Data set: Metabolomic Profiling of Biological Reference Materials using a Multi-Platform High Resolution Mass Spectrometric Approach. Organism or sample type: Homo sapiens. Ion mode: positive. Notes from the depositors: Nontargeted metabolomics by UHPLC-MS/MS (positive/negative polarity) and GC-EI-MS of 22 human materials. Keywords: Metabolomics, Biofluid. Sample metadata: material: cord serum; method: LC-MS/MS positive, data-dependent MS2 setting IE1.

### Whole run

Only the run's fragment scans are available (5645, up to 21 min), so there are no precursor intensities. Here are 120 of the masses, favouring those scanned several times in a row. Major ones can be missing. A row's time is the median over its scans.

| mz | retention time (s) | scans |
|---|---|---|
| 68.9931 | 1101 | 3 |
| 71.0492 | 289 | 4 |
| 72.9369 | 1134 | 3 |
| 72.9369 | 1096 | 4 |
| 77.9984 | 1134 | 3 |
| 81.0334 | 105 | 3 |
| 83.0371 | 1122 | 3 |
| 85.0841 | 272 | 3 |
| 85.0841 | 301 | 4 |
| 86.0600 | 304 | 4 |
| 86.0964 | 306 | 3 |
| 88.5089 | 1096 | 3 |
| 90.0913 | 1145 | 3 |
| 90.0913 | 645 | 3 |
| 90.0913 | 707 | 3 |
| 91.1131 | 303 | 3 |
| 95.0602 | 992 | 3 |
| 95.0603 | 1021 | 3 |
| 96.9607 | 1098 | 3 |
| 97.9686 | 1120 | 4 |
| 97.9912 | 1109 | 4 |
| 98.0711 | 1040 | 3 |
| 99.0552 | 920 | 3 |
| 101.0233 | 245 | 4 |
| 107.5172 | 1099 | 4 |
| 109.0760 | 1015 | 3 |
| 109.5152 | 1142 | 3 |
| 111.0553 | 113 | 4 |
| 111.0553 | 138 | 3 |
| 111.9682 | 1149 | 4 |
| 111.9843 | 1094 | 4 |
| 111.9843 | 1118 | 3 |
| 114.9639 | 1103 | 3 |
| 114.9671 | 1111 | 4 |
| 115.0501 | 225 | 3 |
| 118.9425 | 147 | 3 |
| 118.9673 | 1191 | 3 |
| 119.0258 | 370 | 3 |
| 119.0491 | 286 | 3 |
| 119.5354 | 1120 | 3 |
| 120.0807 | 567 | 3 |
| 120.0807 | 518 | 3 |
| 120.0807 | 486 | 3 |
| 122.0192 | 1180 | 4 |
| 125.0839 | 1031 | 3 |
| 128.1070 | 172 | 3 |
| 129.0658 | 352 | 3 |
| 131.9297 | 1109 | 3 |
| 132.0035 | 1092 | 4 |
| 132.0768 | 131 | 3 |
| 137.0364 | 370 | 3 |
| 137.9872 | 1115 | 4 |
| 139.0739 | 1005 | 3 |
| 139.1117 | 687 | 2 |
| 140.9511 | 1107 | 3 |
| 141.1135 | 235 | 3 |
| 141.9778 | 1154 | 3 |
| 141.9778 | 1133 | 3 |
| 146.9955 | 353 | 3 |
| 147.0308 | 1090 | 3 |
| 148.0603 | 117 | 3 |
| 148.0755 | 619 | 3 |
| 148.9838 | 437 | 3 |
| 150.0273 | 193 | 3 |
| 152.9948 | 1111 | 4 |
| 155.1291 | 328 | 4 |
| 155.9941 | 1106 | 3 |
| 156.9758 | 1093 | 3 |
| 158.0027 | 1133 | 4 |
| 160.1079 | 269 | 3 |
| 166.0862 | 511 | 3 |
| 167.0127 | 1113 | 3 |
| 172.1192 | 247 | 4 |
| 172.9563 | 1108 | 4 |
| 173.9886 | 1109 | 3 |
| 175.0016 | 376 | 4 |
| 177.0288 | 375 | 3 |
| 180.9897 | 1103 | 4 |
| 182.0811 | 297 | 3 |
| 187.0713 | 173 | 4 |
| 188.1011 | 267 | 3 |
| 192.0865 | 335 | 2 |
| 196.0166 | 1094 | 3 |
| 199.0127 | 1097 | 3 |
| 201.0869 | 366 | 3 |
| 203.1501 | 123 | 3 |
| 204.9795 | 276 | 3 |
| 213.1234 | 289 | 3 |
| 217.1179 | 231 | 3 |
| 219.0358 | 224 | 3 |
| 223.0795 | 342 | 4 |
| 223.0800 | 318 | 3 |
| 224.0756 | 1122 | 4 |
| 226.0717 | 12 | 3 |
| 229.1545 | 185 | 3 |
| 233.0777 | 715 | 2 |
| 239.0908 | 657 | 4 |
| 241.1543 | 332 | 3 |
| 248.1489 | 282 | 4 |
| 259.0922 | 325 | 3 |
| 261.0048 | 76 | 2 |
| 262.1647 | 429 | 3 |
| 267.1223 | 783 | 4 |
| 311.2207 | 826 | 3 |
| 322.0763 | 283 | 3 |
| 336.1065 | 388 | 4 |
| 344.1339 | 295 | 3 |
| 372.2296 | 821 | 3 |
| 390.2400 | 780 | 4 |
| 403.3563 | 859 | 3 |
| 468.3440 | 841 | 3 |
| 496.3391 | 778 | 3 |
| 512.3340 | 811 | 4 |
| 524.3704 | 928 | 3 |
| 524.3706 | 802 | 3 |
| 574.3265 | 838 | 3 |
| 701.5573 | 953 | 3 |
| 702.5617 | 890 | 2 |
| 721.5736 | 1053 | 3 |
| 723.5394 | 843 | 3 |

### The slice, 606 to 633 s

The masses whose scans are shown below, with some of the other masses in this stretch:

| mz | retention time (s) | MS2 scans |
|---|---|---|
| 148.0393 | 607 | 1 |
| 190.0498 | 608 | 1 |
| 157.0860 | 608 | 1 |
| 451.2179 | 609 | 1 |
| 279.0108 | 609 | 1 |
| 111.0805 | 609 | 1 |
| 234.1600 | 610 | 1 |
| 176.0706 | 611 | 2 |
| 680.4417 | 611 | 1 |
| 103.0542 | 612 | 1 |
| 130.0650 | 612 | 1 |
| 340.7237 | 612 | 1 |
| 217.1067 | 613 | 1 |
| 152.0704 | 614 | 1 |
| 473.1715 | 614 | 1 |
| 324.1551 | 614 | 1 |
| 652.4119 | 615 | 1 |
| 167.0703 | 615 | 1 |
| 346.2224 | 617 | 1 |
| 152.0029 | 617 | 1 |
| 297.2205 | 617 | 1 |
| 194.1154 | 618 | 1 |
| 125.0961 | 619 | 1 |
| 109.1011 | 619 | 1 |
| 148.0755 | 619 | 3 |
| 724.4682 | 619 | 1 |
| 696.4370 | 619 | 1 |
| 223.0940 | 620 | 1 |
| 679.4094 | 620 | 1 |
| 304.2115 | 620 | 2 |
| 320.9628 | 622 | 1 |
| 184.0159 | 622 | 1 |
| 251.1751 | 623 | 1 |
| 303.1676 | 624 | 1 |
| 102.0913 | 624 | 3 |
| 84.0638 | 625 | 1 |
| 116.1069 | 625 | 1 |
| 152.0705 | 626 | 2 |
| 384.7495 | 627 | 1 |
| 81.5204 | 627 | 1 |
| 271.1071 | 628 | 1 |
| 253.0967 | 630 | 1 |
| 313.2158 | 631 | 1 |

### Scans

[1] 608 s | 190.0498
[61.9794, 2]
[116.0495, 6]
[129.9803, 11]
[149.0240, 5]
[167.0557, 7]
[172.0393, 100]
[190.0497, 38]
C10H8NO3+; most likely C10H7NO3 as [M+H]+. No structure assigned. (p = 0.94).
Peaks: 190.0497 C10H8NO3+ precursor; 172.0393 C10H6NO2+ (loss of H2O); 149.0240 C8H5O3+ (loss of C2H3N); 116.0495 C8H6N+ (loss of C2H2O3)

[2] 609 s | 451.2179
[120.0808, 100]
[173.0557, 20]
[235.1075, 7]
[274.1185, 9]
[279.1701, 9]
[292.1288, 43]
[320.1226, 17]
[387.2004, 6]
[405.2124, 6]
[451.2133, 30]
C21H31N4O7+; most likely C21H30N4O7 as [M+H]+. No structure assigned. (p = 0.81).
Peaks: 451.2133 C21H31N4O7+ precursor; 405.2124 C20H29N4O5+ (loss of CH2O2); 292.1288 C14H18N3O4+; 279.1701 C15H23N2O3+; 274.1185 C14H16N3O3+; 235.1075 C12H15N2O3+; 173.0557 C6H9N2O4+; 120.0808 C8H10N+

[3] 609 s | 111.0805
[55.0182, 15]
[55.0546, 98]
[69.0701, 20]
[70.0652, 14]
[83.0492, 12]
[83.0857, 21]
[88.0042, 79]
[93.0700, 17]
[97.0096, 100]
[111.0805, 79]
Neutral losses: H2O to 93.0700, CO to 83.0857, C2H2O to 69.0701, C4H8 to 55.0182. By mass alone: 93.0700 C7H9+, 83.0857 C6H11+, 83.0492 C5H7O+, 70.0652 C4H8N+, 69.0701 C5H9+, 55.0546 C4H7+, 55.0182 C3H3O+.

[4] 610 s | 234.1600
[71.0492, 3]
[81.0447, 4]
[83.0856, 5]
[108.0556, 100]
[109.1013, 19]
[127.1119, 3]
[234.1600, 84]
C13H20N3O+; most likely C13H19N3O as [M+H]+. No structure assigned. (p = 0.74).
Peaks: 234.1600 C13H20N3O+ precursor; 109.1013 C8H13+; 108.0556 C5H6N3+; 83.0856 C6H11+; 81.0447 C4H5N2+

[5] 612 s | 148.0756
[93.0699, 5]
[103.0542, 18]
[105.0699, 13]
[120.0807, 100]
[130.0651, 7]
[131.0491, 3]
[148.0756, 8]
Ion formula C9H10NO+; adduct and structure open. (p = 1.00).
Peaks: 148.0756 C9H10NO+ precursor; 130.0651 C9H8N+ (loss of H2O); 120.0807 C8H10N+ (loss of CO); 105.0699 C8H9+ (loss of HNCO); 103.0542 C8H7+ (loss of CH3NO); 93.0699 C7H9+ (loss of C2HNO)

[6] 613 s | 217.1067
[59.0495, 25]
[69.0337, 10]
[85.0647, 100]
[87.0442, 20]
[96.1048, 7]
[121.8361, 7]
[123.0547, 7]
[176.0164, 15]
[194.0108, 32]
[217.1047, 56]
Neutral losses: C5H8O4 to 85.0647. By mass alone: 87.0442 C4H7O2+, 85.0647 C5H9O+, 69.0337 C4H5O+, 59.0495 C3H7O+.

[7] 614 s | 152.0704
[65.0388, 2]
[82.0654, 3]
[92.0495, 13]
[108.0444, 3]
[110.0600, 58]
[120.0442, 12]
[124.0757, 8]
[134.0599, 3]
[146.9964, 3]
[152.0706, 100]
Ion formula C8H10NO2+; adduct and structure open. (p = 1.00).
Peaks: 152.0706 C8H10NO2+ precursor; 134.0599 C8H8NO+ (loss of H2O); 124.0757 C7H10NO+ (loss of CO); 120.0442 C7H6NO+ (loss of CH4O); 110.0600 C6H8NO+ (loss of C2H2O); 108.0444 C6H6NO+ (loss of C2H4O); 92.0495 C6H6N+ (loss of C2H4O2); 82.0654 C5H8N+ (loss of C3H2O2); 65.0388 C5H5+ (loss of C3H5NO2)

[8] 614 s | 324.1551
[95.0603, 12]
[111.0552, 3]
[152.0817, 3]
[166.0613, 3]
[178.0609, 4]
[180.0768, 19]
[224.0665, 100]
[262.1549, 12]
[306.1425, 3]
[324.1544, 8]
Ion formula C15H22N3O5+; adduct and structure open. (p = 0.96).
Peaks: 324.1544 C15H22N3O5+ precursor; 262.1549 C14H20N3O2+ (loss of CH2O3); 224.0665 C9H10N3O4+; 180.0768 C8H10N3O2+; 178.0609 C8H8N3O2+; 95.0603 C5H7N2+

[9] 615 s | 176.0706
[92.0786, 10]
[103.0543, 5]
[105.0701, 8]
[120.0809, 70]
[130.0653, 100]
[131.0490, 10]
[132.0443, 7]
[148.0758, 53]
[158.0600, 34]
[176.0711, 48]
Ion formula C10H10NO2+; adduct and structure open. (p = 1.00).
Peaks: 176.0711 C10H10NO2+ precursor; 158.0600 C10H8NO+ (loss of H2O); 148.0758 C9H10NO+ (loss of CO); 132.0443 C8H6NO+ (loss of C2H4O); 131.0490 C9H7O+ (loss of CH3NO); 130.0653 C9H8N+ (loss of CH2O2); 120.0809 C8H10N+ (loss of C2O2); 105.0701 C8H9+ (loss of C2HNO2); 103.0543 C8H7+ (loss of C2H3NO2)

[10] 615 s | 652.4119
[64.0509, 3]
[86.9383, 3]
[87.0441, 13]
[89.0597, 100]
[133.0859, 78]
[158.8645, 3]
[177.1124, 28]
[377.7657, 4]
[M+NH4]+ of C28H58O15, probably HO-PEG14-OH, OCCOCCOCCOCCOCCOCCOCCOCCOCCOCCOCCOCCOCCOCCO. (p = 0.85).
Peaks: 177.1124 C8H17O4+ (*CCOCCOCCOCCO); 133.0859 C6H13O3+ (*CCOCCOCCO); 89.0597 C4H9O2+ (*CCOCCO); 87.0441 C4H7O2+
Ranked candidates for C28H58O15 [M+NH4]+: HO-PEG14-OH, OCCOCCOCCOCCOCCOCCOCCOCCOCCOCCOCCOCCOCCOCCO 85%; none of these 15%

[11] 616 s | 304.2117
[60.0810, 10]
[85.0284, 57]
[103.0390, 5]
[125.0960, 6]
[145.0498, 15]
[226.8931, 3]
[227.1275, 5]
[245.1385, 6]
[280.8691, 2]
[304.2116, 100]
CAR 8:0;O, C15H29NO5, [M+H]+; acylcarnitine by its class-specific fragments.
Peaks: 304.2116 C15H30NO5+ precursor; 245.1385 C12H21O5+ (loss of C3H9N); 227.1275 C12H19O4+; 145.0498 C6H9O4+; 125.0960 C8H13O+; 103.0390 C4H7O3+; 85.0284 C4H5O2+; 60.0810 C3H10N+

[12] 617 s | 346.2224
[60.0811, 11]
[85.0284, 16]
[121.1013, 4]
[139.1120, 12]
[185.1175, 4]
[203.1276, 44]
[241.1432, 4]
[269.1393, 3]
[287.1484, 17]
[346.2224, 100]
Likely the lipid CAR 10:1;O2 (C17H31NO6, [M+H]+). (p = 0.78).
Peaks: 346.2224 C17H32NO6+ precursor; 287.1484 C14H23O6+ (loss of C3H9N); 269.1393 C14H21O5+; 241.1432 C13H21O4+; 203.1276 C10H19O4+; 185.1175 C10H17O3+; 139.1120 C9H15O+; 121.1013 C9H13+; 85.0284 C4H5O2+; 60.0811 C3H10N+

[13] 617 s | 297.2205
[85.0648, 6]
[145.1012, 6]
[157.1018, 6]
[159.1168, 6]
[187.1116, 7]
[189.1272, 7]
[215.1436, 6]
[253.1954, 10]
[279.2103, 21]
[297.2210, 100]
Ion formula C21H29O+; adduct and structure open. (p = 0.99).
Peaks: 297.2210 C21H29O+ precursor; 279.2103 C21H27+ (loss of H2O); 253.1954 C19H25+ (loss of C2H4O); 215.1436 C15H19O+ (loss of C6H10); 189.1272 C13H17O+; 187.1116 C13H15O+; 159.1168 C12H15+; 157.1018 C12H13+; 145.1012 C11H13+; 85.0648 C5H9O+

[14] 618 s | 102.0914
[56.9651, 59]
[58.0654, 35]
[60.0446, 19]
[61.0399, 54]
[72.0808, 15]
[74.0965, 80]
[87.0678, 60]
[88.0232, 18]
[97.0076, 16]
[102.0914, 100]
Ion formula C5H12NO+; adduct and structure open. (p = 0.98).
Peaks: 102.0914 C5H12NO+ precursor; 74.0965 C4H12N+ (loss of CO); 72.0808 C4H10N+ (loss of CH2O); 60.0446 C2H6NO+ (loss of C3H6); 58.0654 C3H8N+ (loss of C2H4O)

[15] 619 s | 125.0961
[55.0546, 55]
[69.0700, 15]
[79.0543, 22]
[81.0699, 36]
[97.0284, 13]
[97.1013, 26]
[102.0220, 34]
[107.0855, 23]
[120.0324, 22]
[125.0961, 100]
Ion formula C8H13O+; adduct and structure open. (p = 1.00).
Peaks: 125.0961 C8H13O+ precursor; 107.0855 C8H11+ (loss of H2O); 97.1013 C7H13+ (loss of CO); 81.0699 C6H9+ (loss of C2H4O); 79.0543 C6H7+ (loss of C2H6O); 69.0700 C5H9+ (loss of C3H4O); 55.0546 C4H7+ (loss of C4H6O)

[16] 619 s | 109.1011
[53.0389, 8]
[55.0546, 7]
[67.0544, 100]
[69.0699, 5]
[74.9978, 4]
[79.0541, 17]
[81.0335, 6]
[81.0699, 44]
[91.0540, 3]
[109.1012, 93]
Ion formula C8H13+; adduct and structure open. (p = 1.00).
Peaks: 109.1012 C8H13+ precursor; 81.0699 C6H9+ (loss of C2H4); 79.0541 C6H7+ (loss of C2H6); 69.0699 C5H9+ (loss of C3H4); 67.0544 C5H7+ (loss of C3H6); 55.0546 C4H7+ (loss of C4H6); 53.0389 C4H5+ (loss of C4H8)

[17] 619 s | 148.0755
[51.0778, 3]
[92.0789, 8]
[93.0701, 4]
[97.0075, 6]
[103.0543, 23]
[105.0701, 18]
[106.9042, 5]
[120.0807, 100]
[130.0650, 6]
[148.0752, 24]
Ion formula C9H10NO+; adduct and structure open. (p = 1.00).
Peaks: 148.0752 C9H10NO+ precursor; 130.0650 C9H8N+ (loss of H2O); 120.0807 C8H10N+ (loss of CO); 105.0701 C8H9+ (loss of HNCO); 103.0543 C8H7+ (loss of CH3NO); 93.0701 C7H9+ (loss of C2HNO)

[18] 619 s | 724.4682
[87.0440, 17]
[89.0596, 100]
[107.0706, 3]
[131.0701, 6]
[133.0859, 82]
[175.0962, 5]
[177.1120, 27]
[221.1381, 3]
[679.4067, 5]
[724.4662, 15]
Tentative composition C32H70NO16+. (p = 0.59).
Peaks: 724.4662 C32H70NO16+ precursor; 177.1120 C8H17O4+; 175.0962 C8H15O4+; 133.0859 C6H13O3+; 131.0701 C6H11O3+; 89.0596 C4H9O2+; 87.0440 C4H7O2+
Ranked candidates for C32H66O16 [M+NH4]+: OCCOCCOCCOCCOCCOCCOCCOCCCCOCCOCCOCCOCCOCCOCCOCCO (in silico) 11%; CCOCCOCCOCCOCCOCCOCCOCCOCCOCCOCCOCCOCCOCCOCCOCCO 4%; none of these 85%

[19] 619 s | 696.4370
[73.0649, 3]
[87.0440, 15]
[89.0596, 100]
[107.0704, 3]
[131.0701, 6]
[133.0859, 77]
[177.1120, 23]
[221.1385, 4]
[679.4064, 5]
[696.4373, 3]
[M+NH4]+ of C30H62O16, probably HO-PEG15-OH, OCCOCCOCCOCCOCCOCCOCCOCCOCCOCCOCCOCCOCCOCCOCCO. (p = 0.89).
Peaks: 696.4373 C30H66NO16+ precursor; 177.1120 C8H17O4+ (*CCOCCOCCOCCO); 133.0859 C6H13O3+ (*CCOCCOCCO); 131.0701 C6H11O3+; 89.0596 C4H9O2+ (*CCOCCO); 87.0440 C4H7O2+
Ranked candidates for C30H62O16 [M+NH4]+: HO-PEG15-OH, OCCOCCOCCOCCOCCOCCOCCOCCOCCOCCOCCOCCOCCOCCOCCO 89%; none of these 11%

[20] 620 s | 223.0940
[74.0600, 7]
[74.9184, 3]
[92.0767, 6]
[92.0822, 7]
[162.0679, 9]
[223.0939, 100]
Tentative composition C10H16NaO4+. May be an in-source fragment.

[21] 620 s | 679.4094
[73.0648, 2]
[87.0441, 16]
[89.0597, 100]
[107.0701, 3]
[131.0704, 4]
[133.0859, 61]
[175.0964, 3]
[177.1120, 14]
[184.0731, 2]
Appears at about the same time as scan 19, and the two masses fit one molecule, C30H62O16, as [M+NH4]+ there and [M+H]+ here. [M+H]+ of C30H62O16, probably HO-PEG15-OH, OCCOCCOCCOCCOCCOCCOCCOCCOCCOCCOCCOCCOCCOCCOCCO. (p = 0.86).
Peaks: 177.1120 C8H17O4+ (*CCOCCOCCOCCO); 133.0859 C6H13O3+ (*CCOCCOCCO); 131.0704 C6H11O3+; 89.0597 C4H9O2+ (*CCOCCO); 87.0441 C4H7O2+
Ranked candidates for C30H62O16 [M+H]+: HO-PEG15-OH, OCCOCCOCCOCCOCCOCCOCCOCCOCCOCCOCCOCCOCCOCCOCCO 86%; none of these 14%

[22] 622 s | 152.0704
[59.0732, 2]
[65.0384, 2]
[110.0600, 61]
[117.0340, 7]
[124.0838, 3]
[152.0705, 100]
C8H10NO2+; most likely C8H9NO2 as [M+H]+. No structure assigned. (p = 0.90).
Peaks: 152.0705 C8H10NO2+ precursor; 117.0340 C8H5O+ (loss of H2O + NH3); 110.0600 C6H8NO+ (loss of C2H2O)
Ranked candidates for C8H9NO2 [M+H]+: N-[(E)-2-(furan-3-yl)ethenyl]acetamide, CC(=O)NC=Cc1ccoc1 8%; Acetaminophen, CC(=O)Nc1ccc(O)cc1 6%; 3-Acetamidophenol, CC(=O)Nc1cccc(O)c1 5%; none of these 81%

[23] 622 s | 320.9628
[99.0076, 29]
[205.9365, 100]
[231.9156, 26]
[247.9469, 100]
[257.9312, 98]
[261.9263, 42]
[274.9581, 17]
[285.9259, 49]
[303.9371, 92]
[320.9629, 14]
C10H11BrClN2O3+; most likely C10H10BrClN2O3 as [M+H]+. No structure assigned. (p = 0.98).
Peaks: 320.9629 C10H11BrClN2O3+ precursor; 303.9371 C10H8BrClNO3+ (loss of NH3); 285.9259 C10H6BrClNO2+ (loss of H2O + NH3); 274.9581 C9H9BrClN2O+ (loss of CH2O2); 261.9263 C8H6BrClNO2+ (loss of C2H5NO); 257.9312 C9H6BrClNO+ (loss of CH5NO2); 247.9469 C8H8BrClNO+ (loss of C2H3NO2); 231.9156 C7H4BrClNO+ (loss of C3H7NO2); 205.9365 C6H6BrClN+; 99.0076 C4H3O3+

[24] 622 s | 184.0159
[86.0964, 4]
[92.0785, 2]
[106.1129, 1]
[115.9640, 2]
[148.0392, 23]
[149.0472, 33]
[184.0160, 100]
C8H7ClNO2+; most likely C8H6ClNO2 as [M+H]+. No structure assigned. (p = 0.84).
Peaks: 184.0160 C8H7ClNO2+ precursor; 149.0472 C8H7NO2+•; 148.0392 C8H6NO2+ (loss of HCl)

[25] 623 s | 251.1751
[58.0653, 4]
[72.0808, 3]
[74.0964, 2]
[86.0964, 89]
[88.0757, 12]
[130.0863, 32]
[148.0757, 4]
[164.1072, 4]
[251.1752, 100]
C14H22N2O2, seen as [M+H]+. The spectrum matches Lidocaine-N-Oxide, CC[N+]([O-])(CC)CC(=O)Nc1c(C)cccc1C (MSI level 2).
Peaks: 251.1752 C14H23N2O2+ precursor; 164.1072 C10H14NO+ (*CC(=O)Nc1c(C)cccc1C); 148.0757 C9H10NO+ (*C(=O)Nc1c(C)cccc1C); 130.0863 C6H12NO2+ (*C(=O)C[N+]([O-])(CC)CC); 88.0757 C4H10NO+ (*[N+]([O-])(CC)CC); 86.0964 C5H12N+; 74.0964 C4H12N+; 72.0808 C4H10N+; 58.0653 C3H8N+

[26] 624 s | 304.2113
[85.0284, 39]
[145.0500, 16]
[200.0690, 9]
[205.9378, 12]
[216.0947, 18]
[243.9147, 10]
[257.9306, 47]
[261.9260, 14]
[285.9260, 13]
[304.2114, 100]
Ion formula C15H30NO5+; adduct and structure open. A better scan would help confirm this.

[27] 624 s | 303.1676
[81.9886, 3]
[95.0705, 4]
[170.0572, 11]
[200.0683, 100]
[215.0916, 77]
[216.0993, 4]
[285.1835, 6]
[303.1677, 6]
C15H24N2NaO3+; most likely C15H24N2O3 as [M+Na]+. No structure assigned. (p = 0.74).
Peaks: 303.1677 C15H24N2NaO3+ precursor; 216.0993 C11H15NNaO2+ (loss of C4H9NO); 215.0916 C11H14NNaO2+•; 200.0683 C10H11NNaO2+; 170.0572 C9H9NNaO+
Ranked candidates for C15H24N2O3 [M+Na]+: Mefexamide, CCN(CC)CCNC(=O)COc1ccc(OC)cc1 14%; none of these 86%

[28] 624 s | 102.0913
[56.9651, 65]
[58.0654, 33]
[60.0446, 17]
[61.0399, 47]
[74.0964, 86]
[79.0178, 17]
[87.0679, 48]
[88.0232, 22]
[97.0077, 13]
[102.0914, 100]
Ion formula C5H12NO+; adduct and structure open. (p = 0.98).
Peaks: 102.0914 C5H12NO+ precursor; 74.0964 C4H12N+ (loss of CO); 60.0446 C2H6NO+ (loss of C3H6); 58.0654 C3H8N+ (loss of C2H4O)

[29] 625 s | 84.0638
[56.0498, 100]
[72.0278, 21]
C4H7N2+; most likely C4H6N2 as [M+H]+. No structure assigned. What was isolated is the M+1 isotope of that ion. (p = 0.75)

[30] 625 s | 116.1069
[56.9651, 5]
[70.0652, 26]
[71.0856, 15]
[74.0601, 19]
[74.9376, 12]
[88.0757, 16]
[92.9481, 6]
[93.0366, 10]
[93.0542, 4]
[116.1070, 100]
Ion formula C6H14NO+; adduct and structure open. (p = 1.00).
Peaks: 116.1070 C6H14NO+ precursor; 88.0757 C4H10NO+ (loss of C2H4); 74.0601 C3H8NO+ (loss of C3H6); 71.0856 C5H11+ (loss of CH3NO); 70.0652 C4H8N+ (loss of C2H6O)

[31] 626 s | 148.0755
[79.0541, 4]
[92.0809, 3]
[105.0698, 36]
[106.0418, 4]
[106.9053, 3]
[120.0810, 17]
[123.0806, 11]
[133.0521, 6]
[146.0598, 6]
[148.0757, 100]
Ion formula C9H10NO+; adduct and structure open. (p = 1.00).
Peaks: 148.0757 C9H10NO+ precursor; 133.0521 C8H7NO+•; 120.0810 C8H10N+ (loss of CO); 106.0418 C7H6O+•; 105.0698 C8H9+ (loss of HNCO); 79.0541 C6H7+ (loss of C3H3NO)

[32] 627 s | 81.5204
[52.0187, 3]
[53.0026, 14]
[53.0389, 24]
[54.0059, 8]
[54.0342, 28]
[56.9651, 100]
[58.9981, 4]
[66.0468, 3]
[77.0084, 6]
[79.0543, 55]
No annotation.

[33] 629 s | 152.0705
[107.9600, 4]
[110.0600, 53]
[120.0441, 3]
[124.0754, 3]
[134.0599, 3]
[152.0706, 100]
Ion formula C8H10NO2+; adduct and structure open. (p = 1.00).
Peaks: 152.0706 C8H10NO2+ precursor; 134.0599 C8H8NO+ (loss of H2O); 124.0754 C7H10NO+ (loss of CO); 120.0441 C7H6NO+ (loss of CH4O); 110.0600 C6H8NO+ (loss of C2H2O)

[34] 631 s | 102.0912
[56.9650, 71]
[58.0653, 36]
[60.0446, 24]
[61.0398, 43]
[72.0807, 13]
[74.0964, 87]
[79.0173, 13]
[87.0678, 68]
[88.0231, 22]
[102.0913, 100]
Ion formula C5H12NO+; adduct and structure open. (p = 0.98).
Peaks: 102.0913 C5H12NO+ precursor; 74.0964 C4H12N+ (loss of CO); 72.0807 C4H10N+ (loss of CH2O); 60.0446 C2H6NO+ (loss of C3H6); 58.0653 C3H8N+ (loss of C2H4O)

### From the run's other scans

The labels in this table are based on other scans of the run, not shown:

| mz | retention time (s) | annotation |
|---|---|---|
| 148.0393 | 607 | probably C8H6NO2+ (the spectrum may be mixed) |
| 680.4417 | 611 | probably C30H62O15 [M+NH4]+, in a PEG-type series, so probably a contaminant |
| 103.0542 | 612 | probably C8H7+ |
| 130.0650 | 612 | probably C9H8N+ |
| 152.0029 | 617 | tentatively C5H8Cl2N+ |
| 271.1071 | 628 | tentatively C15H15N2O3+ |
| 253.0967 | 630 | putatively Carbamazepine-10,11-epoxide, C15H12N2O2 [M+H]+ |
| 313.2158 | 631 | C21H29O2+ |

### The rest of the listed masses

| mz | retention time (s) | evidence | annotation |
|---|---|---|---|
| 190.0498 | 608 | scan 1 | probably C10H7NO3 [M+H]+ |
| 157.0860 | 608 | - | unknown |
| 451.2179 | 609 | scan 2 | probably C21H30N4O7 [M+H]+ |
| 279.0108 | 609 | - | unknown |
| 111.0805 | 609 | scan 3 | unknown |
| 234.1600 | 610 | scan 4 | probably C13H19N3O [M+H]+ |
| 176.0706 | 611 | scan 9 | C10H10NO2+ |
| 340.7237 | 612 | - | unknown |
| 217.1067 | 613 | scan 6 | unknown |
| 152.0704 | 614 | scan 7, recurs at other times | C8H10NO2+ (perhaps background, or a peak's tail) |
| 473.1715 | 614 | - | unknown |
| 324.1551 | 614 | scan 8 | C15H22N3O5+ |
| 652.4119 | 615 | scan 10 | likely HO-PEG14-OH, C28H58O15 [M+NH4]+, usually a lab contaminant |
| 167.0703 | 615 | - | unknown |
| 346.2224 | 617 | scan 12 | likely CAR 10:1;O2, C17H31NO6 [M+H]+ |
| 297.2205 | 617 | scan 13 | C21H29O+ |
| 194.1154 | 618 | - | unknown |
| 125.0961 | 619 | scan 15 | C8H13O+ |
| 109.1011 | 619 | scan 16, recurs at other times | C8H13+ (perhaps background, or a peak's tail) |
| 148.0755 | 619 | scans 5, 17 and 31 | C9H10NO+ |
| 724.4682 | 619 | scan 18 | tentatively C32H70NO16+, in a PEG-type series, so probably a contaminant |
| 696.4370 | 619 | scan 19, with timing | probably [M+NH4]+ of the molecule that gives 679.4094 (likely HO-PEG15-OH), usually a lab contaminant |
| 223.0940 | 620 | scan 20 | tentatively C10H16NaO4+ |
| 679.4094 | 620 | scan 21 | likely HO-PEG15-OH, C30H62O16 [M+H]+, usually a lab contaminant |
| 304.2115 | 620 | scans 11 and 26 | CAR 8:0;O, C15H29NO5 [M+H]+ |
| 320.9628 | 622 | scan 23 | probably C10H10BrClN2O3 [M+H]+ |
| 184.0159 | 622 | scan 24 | probably C8H6ClNO2 [M+H]+ |
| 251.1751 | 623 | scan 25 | putatively Lidocaine-N-Oxide, C14H22N2O2 [M+H]+ |
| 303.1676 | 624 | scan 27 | probably C15H24N2O3 [M+Na]+ |
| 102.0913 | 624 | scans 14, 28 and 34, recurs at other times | C5H12NO+ (perhaps background, or a peak's tail) |
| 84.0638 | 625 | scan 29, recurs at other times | perhaps an isotope peak of C4H7N2+ (perhaps background, or a peak's tail) |
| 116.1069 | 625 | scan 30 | C6H14NO+ |
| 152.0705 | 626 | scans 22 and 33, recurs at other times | probably C8H9NO2 [M+H]+ (perhaps background, or a peak's tail) |
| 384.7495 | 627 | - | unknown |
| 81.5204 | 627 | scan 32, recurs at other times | unknown (perhaps background, or a peak's tail) |

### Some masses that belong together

- At 620 s, 2 masses probably come from one molecule, likely HO-PEG15-OH (C30H62O16), usually a lab contaminant: 679.4094 [M+H]+ and 696.4370 [M+NH4]+.